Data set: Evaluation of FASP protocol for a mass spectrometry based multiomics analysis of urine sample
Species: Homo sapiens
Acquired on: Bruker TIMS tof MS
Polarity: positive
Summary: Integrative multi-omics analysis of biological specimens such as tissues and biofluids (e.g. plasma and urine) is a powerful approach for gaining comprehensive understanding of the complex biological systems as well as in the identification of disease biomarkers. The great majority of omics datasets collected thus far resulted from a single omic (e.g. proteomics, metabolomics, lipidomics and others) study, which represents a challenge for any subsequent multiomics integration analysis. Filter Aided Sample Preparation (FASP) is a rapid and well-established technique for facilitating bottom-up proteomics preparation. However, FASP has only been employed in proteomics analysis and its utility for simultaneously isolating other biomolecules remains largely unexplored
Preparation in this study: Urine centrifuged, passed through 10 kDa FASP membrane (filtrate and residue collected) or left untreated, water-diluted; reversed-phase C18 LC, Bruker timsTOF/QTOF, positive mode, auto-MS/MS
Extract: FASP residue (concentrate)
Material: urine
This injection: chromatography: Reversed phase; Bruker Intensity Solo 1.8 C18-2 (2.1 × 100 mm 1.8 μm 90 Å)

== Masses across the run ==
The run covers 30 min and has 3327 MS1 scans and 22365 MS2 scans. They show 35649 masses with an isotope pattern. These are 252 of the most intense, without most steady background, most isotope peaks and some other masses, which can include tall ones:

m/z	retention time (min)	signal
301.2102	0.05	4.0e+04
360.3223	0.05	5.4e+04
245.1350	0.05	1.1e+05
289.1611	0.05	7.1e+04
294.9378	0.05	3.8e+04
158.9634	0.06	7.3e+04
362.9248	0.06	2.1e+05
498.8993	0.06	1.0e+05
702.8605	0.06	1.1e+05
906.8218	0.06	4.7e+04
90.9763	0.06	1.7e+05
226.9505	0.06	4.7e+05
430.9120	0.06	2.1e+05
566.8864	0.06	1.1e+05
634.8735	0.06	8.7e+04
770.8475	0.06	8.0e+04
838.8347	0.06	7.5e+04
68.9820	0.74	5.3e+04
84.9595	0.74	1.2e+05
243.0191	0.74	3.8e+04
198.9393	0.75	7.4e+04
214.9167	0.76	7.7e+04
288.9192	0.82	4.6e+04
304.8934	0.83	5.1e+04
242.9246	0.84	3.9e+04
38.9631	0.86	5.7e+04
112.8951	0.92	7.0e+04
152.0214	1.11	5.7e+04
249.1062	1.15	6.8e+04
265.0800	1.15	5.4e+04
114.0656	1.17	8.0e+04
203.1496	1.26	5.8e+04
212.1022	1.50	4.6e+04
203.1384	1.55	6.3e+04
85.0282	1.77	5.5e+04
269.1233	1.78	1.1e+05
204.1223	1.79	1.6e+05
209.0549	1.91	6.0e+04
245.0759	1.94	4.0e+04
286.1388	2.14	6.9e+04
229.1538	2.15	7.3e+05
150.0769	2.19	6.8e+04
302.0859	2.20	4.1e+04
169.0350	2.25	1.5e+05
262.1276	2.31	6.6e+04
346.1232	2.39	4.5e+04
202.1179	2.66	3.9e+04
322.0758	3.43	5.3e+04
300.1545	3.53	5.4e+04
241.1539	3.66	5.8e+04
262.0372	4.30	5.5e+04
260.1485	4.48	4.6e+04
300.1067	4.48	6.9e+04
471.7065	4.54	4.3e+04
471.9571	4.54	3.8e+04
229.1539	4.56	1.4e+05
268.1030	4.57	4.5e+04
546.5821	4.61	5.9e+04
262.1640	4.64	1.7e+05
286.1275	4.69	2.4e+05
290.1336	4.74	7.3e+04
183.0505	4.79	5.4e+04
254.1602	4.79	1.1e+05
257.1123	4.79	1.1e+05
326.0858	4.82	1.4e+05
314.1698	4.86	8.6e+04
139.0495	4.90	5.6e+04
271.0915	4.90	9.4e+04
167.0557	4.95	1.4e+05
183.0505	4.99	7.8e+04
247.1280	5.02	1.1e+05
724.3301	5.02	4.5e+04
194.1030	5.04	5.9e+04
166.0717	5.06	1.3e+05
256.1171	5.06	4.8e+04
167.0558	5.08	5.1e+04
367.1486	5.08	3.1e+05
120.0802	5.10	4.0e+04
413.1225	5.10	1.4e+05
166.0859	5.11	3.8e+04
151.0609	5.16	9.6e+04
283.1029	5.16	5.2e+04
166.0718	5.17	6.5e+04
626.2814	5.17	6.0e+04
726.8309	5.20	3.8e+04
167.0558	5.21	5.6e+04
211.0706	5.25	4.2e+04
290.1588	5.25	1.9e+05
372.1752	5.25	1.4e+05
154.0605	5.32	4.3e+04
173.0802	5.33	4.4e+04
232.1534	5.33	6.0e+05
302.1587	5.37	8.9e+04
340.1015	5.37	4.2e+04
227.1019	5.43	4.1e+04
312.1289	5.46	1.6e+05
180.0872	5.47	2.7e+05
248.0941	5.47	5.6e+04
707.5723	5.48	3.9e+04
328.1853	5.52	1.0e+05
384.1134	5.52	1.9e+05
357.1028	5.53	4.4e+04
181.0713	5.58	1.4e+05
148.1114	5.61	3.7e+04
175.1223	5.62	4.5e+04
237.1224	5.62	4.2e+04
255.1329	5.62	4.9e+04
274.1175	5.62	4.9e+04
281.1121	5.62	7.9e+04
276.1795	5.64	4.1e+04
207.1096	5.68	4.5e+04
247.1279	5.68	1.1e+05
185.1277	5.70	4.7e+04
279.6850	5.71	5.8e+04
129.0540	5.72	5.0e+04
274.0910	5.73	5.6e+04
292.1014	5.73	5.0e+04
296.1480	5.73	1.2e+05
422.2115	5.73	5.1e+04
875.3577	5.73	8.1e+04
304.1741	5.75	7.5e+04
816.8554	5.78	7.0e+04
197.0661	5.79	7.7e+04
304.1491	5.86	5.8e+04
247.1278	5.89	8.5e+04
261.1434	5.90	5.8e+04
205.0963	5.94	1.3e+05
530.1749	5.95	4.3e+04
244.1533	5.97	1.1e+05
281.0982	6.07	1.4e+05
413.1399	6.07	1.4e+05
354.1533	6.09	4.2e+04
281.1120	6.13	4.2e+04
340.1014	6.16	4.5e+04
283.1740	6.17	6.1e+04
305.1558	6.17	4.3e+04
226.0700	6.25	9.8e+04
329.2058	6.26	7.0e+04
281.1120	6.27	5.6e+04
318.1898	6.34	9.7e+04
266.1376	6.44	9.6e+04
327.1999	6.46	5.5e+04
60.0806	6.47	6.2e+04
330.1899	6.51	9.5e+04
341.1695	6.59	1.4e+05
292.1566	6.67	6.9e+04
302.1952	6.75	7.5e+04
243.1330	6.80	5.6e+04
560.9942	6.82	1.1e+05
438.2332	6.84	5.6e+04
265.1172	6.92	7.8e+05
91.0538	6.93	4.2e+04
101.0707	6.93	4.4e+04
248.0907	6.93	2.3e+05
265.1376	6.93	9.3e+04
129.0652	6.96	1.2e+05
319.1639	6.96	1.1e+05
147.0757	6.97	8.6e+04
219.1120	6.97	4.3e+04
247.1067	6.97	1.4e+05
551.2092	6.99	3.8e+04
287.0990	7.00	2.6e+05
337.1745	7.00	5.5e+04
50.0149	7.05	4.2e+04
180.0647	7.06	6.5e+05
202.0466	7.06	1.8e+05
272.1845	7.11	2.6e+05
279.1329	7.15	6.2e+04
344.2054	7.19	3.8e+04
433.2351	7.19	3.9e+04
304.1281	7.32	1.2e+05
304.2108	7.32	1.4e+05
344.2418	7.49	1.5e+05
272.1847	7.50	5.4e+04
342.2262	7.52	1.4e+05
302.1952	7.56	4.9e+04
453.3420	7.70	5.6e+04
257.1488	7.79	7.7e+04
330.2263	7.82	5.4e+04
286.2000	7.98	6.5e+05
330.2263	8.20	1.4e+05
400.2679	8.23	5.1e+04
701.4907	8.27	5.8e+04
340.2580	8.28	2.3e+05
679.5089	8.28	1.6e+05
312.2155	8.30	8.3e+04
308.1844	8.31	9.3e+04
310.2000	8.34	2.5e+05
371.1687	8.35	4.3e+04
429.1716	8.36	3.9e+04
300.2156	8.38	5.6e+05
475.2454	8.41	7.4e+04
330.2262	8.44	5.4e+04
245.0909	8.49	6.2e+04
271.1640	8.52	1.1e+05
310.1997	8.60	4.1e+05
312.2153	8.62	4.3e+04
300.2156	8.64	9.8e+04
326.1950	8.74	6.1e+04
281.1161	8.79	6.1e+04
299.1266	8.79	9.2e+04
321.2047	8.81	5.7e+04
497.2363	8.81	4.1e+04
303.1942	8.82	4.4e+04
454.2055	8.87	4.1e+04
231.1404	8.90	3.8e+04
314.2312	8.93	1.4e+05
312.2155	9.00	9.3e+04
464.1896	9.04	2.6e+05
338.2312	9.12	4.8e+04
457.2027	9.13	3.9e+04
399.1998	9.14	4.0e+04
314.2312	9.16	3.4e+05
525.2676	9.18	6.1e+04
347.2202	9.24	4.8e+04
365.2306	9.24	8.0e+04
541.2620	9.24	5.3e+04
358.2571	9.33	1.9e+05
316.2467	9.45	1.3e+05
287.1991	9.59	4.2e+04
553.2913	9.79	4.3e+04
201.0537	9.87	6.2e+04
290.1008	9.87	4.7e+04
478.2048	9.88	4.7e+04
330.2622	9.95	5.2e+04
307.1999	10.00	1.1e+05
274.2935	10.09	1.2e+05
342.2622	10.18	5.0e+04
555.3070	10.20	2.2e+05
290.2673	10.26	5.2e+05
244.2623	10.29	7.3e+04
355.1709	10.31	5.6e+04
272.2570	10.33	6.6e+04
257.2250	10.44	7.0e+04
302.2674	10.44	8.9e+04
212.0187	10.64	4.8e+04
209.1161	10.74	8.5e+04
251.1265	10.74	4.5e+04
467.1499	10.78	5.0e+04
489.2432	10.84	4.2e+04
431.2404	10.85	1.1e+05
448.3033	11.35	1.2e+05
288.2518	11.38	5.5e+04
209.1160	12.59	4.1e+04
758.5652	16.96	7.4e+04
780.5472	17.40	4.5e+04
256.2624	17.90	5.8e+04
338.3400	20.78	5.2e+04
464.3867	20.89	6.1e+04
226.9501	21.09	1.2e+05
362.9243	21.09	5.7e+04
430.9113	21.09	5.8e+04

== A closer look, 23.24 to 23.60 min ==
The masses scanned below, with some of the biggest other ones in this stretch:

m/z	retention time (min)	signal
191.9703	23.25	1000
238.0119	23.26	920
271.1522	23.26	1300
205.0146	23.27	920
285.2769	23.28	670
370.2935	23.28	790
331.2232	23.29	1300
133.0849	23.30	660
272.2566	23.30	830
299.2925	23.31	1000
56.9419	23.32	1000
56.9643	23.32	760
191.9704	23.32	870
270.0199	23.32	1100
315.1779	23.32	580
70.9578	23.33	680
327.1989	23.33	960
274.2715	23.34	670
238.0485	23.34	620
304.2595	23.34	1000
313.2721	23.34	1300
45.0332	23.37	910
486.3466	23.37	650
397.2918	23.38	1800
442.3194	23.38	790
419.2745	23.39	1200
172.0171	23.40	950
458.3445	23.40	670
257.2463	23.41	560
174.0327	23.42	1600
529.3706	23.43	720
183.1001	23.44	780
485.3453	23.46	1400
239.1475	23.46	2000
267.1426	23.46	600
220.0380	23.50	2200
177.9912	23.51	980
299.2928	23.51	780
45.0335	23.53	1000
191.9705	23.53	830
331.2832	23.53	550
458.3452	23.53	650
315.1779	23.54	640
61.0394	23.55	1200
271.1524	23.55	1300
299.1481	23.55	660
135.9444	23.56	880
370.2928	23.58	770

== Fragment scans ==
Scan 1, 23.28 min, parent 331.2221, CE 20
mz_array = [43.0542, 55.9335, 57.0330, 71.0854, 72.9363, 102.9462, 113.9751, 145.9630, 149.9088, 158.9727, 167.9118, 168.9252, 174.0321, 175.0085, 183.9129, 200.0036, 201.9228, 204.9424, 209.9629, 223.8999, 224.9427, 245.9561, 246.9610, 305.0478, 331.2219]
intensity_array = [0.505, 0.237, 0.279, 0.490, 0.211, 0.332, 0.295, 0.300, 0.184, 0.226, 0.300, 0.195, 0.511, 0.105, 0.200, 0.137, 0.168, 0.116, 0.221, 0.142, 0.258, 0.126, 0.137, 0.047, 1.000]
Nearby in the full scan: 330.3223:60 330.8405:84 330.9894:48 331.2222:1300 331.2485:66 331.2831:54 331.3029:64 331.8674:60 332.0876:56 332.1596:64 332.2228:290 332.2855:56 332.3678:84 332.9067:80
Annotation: Low-mass fragments fit 71.0854 C5H11+, 57.0330 C3H5O+, 43.0542 C3H7+.

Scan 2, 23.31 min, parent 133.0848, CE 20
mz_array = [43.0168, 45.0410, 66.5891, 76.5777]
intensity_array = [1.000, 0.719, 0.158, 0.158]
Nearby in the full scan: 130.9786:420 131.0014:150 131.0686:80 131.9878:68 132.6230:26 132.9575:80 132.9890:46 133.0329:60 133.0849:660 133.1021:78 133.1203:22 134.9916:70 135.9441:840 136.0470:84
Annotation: Best ion formula, uncertain: C6H13O3+. This scan alone may not settle the call. Some main peaks are unassigned, so the spectrum may be mixed.

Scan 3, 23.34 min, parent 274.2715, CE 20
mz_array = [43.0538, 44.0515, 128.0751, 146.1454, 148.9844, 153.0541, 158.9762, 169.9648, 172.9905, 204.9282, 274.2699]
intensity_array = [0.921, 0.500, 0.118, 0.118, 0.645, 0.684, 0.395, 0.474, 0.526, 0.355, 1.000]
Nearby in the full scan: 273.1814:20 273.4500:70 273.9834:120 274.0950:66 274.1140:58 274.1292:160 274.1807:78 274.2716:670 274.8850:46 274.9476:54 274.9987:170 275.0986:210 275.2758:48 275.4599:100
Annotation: Low-mass fragments fit 43.0538 C3H7+. The spectrum may be mixed.

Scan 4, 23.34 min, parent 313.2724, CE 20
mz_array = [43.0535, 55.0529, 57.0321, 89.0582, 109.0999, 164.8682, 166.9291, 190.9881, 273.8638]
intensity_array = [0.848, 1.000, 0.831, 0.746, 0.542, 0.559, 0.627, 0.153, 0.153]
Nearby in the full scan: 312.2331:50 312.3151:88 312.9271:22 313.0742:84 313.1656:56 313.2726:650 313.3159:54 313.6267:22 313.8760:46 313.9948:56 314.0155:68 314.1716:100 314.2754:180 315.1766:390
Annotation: Best ion formula, uncertain: C19H37O3+. This scan alone may not settle the call.

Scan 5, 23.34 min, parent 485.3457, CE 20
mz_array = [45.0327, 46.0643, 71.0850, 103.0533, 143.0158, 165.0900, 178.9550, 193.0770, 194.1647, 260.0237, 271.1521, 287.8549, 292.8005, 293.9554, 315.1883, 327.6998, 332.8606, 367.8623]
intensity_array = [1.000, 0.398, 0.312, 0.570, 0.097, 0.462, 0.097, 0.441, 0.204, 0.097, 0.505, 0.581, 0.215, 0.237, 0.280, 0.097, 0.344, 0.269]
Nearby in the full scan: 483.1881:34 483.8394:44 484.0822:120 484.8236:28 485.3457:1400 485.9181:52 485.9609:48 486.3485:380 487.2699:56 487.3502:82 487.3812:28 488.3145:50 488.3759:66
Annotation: Low-mass fragments fit 103.0533 C8H7+, 71.0850 C5H11+, 46.0643 C2H8N+.

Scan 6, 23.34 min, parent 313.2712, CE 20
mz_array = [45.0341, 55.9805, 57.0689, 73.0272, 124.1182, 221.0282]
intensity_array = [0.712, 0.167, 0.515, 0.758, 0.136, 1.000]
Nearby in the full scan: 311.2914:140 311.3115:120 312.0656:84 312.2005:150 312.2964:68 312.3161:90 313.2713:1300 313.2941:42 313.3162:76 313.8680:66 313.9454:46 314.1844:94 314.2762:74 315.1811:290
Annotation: Best ion formula, uncertain: C19H37O3+. This scan alone may not settle the call.
Annotated peaks:
73.0272 = C3H5O2+
57.0689 = C4H9+
45.0341 = C2H5O+

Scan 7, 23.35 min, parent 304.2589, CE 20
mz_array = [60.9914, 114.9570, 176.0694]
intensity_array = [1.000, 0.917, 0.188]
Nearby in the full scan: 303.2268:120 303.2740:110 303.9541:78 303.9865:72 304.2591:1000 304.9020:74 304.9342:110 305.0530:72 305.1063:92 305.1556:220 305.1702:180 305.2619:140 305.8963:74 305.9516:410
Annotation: Best ion formula, uncertain: C18H35NNaO+. This ion alone may not settle the call.

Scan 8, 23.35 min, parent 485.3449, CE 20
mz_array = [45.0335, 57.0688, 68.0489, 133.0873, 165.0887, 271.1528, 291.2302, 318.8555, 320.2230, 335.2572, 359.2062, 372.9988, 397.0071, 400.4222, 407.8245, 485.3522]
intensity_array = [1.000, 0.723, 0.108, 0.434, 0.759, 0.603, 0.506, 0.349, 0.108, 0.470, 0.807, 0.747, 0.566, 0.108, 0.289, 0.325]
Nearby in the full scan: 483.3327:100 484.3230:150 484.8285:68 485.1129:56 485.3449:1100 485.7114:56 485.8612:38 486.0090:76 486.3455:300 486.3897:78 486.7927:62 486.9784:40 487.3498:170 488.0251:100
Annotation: Best ion formula, uncertain: C27H49O7+.
Annotated peaks:
359.2062 = C18H31O7+
335.2572 = C21H35O3+
291.2302 = C19H31O2+
271.1528 = C14H23O5+
57.0688 = C4H9+
45.0335 = C2H5O+
Possible structures for C27H48O7 [M+H]+ (probability):
CCCCCCCCCc1ccc(OCCOCCOCCOCCOCCOCCO)cc1 (46%)
other (54%)

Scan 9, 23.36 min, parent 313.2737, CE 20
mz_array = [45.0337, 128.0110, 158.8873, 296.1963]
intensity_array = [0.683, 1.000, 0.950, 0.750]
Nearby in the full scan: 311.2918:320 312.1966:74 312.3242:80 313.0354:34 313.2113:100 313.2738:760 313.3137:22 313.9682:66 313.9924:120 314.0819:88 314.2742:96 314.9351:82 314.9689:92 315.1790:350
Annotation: Best ion formula, uncertain: C19H37O3+. This scan alone may not settle the call. Some main peaks are unassigned, so the spectrum may be mixed.

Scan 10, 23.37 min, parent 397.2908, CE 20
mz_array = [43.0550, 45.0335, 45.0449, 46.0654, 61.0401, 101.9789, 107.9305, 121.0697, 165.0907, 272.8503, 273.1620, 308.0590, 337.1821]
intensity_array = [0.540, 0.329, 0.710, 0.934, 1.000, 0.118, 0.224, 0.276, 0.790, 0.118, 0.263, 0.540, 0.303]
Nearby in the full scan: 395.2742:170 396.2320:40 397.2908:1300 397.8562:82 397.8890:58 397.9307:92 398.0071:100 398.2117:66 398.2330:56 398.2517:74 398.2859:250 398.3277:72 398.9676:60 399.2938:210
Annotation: Low-mass fragments fit 165.0907 C10H13O2+, 46.0654 C2H8N+, 45.0335 C2H5O+.

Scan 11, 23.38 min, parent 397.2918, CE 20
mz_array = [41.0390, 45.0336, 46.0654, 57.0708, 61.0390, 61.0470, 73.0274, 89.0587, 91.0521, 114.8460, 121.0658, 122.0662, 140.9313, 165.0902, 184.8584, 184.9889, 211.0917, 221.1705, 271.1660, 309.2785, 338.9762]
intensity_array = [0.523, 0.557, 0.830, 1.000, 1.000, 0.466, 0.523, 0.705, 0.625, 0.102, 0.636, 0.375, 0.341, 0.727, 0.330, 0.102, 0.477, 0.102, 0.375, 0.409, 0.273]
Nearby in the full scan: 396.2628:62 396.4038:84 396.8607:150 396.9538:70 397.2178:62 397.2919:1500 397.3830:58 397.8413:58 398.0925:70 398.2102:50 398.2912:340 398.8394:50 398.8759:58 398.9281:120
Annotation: Best ion formula, uncertain: C23H41O5+. This scan alone may not settle the call. Some main peaks are unassigned, so the spectrum may be mixed.

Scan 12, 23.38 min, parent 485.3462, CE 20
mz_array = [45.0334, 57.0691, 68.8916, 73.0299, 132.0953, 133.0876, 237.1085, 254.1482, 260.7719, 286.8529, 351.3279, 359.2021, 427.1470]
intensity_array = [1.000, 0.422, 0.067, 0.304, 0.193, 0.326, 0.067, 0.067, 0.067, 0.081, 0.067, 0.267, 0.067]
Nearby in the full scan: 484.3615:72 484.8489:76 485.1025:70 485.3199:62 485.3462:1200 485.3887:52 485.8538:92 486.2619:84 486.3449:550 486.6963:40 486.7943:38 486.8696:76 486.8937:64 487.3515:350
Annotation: Low-mass fragments fit 57.0691 C4H9+, 45.0334 C2H5O+.

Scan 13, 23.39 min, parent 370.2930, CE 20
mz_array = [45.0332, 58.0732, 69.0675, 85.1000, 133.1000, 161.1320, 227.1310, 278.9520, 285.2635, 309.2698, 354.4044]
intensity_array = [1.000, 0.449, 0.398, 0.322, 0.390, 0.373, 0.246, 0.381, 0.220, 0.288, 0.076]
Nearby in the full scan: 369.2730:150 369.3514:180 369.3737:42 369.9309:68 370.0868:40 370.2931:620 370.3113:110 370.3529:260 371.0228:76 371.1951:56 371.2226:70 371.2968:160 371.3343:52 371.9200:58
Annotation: Best ion formula, uncertain: C21H40NO4+.
Annotated peaks:
161.1320 = C12H17+
133.1000 = C10H13+
85.1000 = C6H13+
45.0332 = C2H5O+

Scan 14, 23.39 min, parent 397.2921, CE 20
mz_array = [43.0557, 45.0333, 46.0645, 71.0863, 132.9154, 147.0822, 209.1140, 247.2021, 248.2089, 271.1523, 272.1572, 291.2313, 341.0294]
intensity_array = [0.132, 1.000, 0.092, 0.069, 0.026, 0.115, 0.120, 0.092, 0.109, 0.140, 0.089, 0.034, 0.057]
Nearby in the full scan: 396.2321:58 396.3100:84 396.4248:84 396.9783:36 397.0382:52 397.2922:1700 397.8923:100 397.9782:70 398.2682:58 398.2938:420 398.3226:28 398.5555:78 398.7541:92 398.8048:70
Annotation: Best ion formula, uncertain: C23H41O5+. This scan alone may not settle the call.
Annotated peaks:
271.1523 = C14H23O5+
45.0333 = C2H5O+

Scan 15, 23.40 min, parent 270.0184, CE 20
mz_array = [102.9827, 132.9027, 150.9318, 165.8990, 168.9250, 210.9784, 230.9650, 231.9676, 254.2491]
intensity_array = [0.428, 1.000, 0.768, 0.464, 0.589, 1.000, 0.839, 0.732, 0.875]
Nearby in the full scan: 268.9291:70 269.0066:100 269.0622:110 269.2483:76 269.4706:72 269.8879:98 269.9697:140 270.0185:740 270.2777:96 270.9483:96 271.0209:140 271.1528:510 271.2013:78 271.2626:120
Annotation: Reads as inorganic or metal-containing ion.

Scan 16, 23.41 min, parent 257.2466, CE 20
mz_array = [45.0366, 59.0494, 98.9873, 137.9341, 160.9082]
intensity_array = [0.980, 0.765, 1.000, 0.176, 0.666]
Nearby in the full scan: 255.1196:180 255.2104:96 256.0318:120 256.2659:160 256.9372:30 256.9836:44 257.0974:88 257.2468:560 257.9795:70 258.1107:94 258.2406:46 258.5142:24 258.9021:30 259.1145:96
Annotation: Best ion formula, uncertain: C16H33O2+. Some main peaks are unassigned, so the spectrum may be mixed.

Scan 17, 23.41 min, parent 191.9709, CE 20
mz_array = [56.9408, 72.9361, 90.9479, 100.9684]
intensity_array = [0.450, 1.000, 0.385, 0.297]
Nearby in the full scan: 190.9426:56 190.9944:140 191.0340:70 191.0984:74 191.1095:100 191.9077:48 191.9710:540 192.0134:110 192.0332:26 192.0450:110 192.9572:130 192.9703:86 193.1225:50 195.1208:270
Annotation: Reads as inorganic or metal-containing ion.

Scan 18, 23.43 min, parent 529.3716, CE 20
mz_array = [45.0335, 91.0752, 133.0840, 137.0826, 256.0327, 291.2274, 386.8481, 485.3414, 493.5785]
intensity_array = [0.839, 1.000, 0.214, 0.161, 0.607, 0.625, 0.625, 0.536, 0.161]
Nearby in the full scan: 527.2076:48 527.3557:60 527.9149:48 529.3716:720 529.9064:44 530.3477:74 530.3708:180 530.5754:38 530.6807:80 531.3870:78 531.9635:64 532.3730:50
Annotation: Low-mass fragments fit 91.0752 C4H11O2+, 45.0335 C2H5O+. Tentative formulas, best first: C23H54N4O7P+ 0.17.

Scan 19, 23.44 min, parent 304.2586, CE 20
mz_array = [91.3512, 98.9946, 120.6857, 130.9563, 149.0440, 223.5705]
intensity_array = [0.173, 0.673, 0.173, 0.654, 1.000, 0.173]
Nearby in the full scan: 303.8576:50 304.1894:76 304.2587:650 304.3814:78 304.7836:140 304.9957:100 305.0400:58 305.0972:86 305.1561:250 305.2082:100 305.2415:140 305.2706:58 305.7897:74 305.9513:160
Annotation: Best ion formula, uncertain: C18H35NNaO+. This ion alone may not settle the call. Some main peaks are unassigned, so the spectrum may be mixed.

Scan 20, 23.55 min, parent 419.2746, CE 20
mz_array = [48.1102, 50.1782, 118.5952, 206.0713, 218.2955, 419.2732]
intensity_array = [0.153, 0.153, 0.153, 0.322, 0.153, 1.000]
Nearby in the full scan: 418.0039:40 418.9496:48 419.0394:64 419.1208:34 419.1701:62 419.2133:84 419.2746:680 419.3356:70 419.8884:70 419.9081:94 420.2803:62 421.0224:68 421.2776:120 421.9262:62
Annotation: Best ion formula, uncertain: C23H40NaO5+. This ion alone may not settle the call.

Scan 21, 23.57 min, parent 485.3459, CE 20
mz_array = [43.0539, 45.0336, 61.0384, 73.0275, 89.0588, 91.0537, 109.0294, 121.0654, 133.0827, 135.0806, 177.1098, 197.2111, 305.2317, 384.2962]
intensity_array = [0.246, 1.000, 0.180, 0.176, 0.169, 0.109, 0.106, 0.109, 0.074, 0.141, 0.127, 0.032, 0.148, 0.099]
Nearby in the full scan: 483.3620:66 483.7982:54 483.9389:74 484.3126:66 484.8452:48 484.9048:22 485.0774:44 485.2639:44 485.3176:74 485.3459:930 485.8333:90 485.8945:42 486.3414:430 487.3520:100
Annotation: Best ion formula, uncertain: C27H49O7+. The call may need more than this one scan.
Annotated peaks:
305.2317 = C16H33O5+
135.0806 = C9H11O+
91.0537 = C7H7+
73.0275 = C3H5O2+
45.0336 = C2H5O+
43.0539 = C3H7+
Possible structures for C27H48O7 [M+H]+ (probability):
CCCCCCCCCc1ccc(OCCOCCOCCOCCOCCOCCO)cc1 (7%)
CCCCCCC(C)(C)c1ccc(OCCOCCOCCOCCOCCOCCO)cc1 (6%)
other (87%)

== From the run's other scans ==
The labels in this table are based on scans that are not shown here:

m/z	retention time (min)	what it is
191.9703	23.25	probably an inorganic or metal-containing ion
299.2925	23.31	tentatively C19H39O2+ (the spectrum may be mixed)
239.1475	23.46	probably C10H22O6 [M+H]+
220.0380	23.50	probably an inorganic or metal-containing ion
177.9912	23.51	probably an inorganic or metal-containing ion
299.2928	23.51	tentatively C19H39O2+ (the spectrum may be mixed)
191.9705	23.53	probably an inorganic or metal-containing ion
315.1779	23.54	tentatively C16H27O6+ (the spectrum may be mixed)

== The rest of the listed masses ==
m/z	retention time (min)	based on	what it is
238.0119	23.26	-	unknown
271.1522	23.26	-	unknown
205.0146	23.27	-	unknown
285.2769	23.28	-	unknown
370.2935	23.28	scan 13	tentatively C21H40NO4+
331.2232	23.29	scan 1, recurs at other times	unknown (perhaps background, or a peak's tail)
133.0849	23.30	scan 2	tentatively C6H13O3+ (the spectrum may be mixed)
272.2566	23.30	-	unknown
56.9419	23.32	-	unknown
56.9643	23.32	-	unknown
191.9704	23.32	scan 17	probably an inorganic or metal-containing ion
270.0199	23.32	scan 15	probably an inorganic or metal-containing ion
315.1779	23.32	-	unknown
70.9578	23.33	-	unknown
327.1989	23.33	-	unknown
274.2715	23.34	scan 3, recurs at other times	unknown (perhaps background, or a peak's tail)
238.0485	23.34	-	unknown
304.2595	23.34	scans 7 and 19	tentatively C18H35NNaO+
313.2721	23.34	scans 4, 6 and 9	tentatively C19H37O3+
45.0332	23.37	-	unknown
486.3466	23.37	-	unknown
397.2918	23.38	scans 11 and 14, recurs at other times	tentatively C23H41O5+ (the spectrum may be mixed) (perhaps background, or a peak's tail)
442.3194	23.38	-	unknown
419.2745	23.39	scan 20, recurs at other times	tentatively C23H40NaO5+ (perhaps background, or a peak's tail)
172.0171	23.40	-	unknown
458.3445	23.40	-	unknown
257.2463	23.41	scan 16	tentatively C16H33O2+ (the spectrum may be mixed)
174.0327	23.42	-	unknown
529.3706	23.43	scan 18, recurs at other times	unknown (perhaps background, or a peak's tail)
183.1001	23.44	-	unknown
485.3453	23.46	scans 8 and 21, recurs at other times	tentatively C27H49O7+ (perhaps background, or a peak's tail)
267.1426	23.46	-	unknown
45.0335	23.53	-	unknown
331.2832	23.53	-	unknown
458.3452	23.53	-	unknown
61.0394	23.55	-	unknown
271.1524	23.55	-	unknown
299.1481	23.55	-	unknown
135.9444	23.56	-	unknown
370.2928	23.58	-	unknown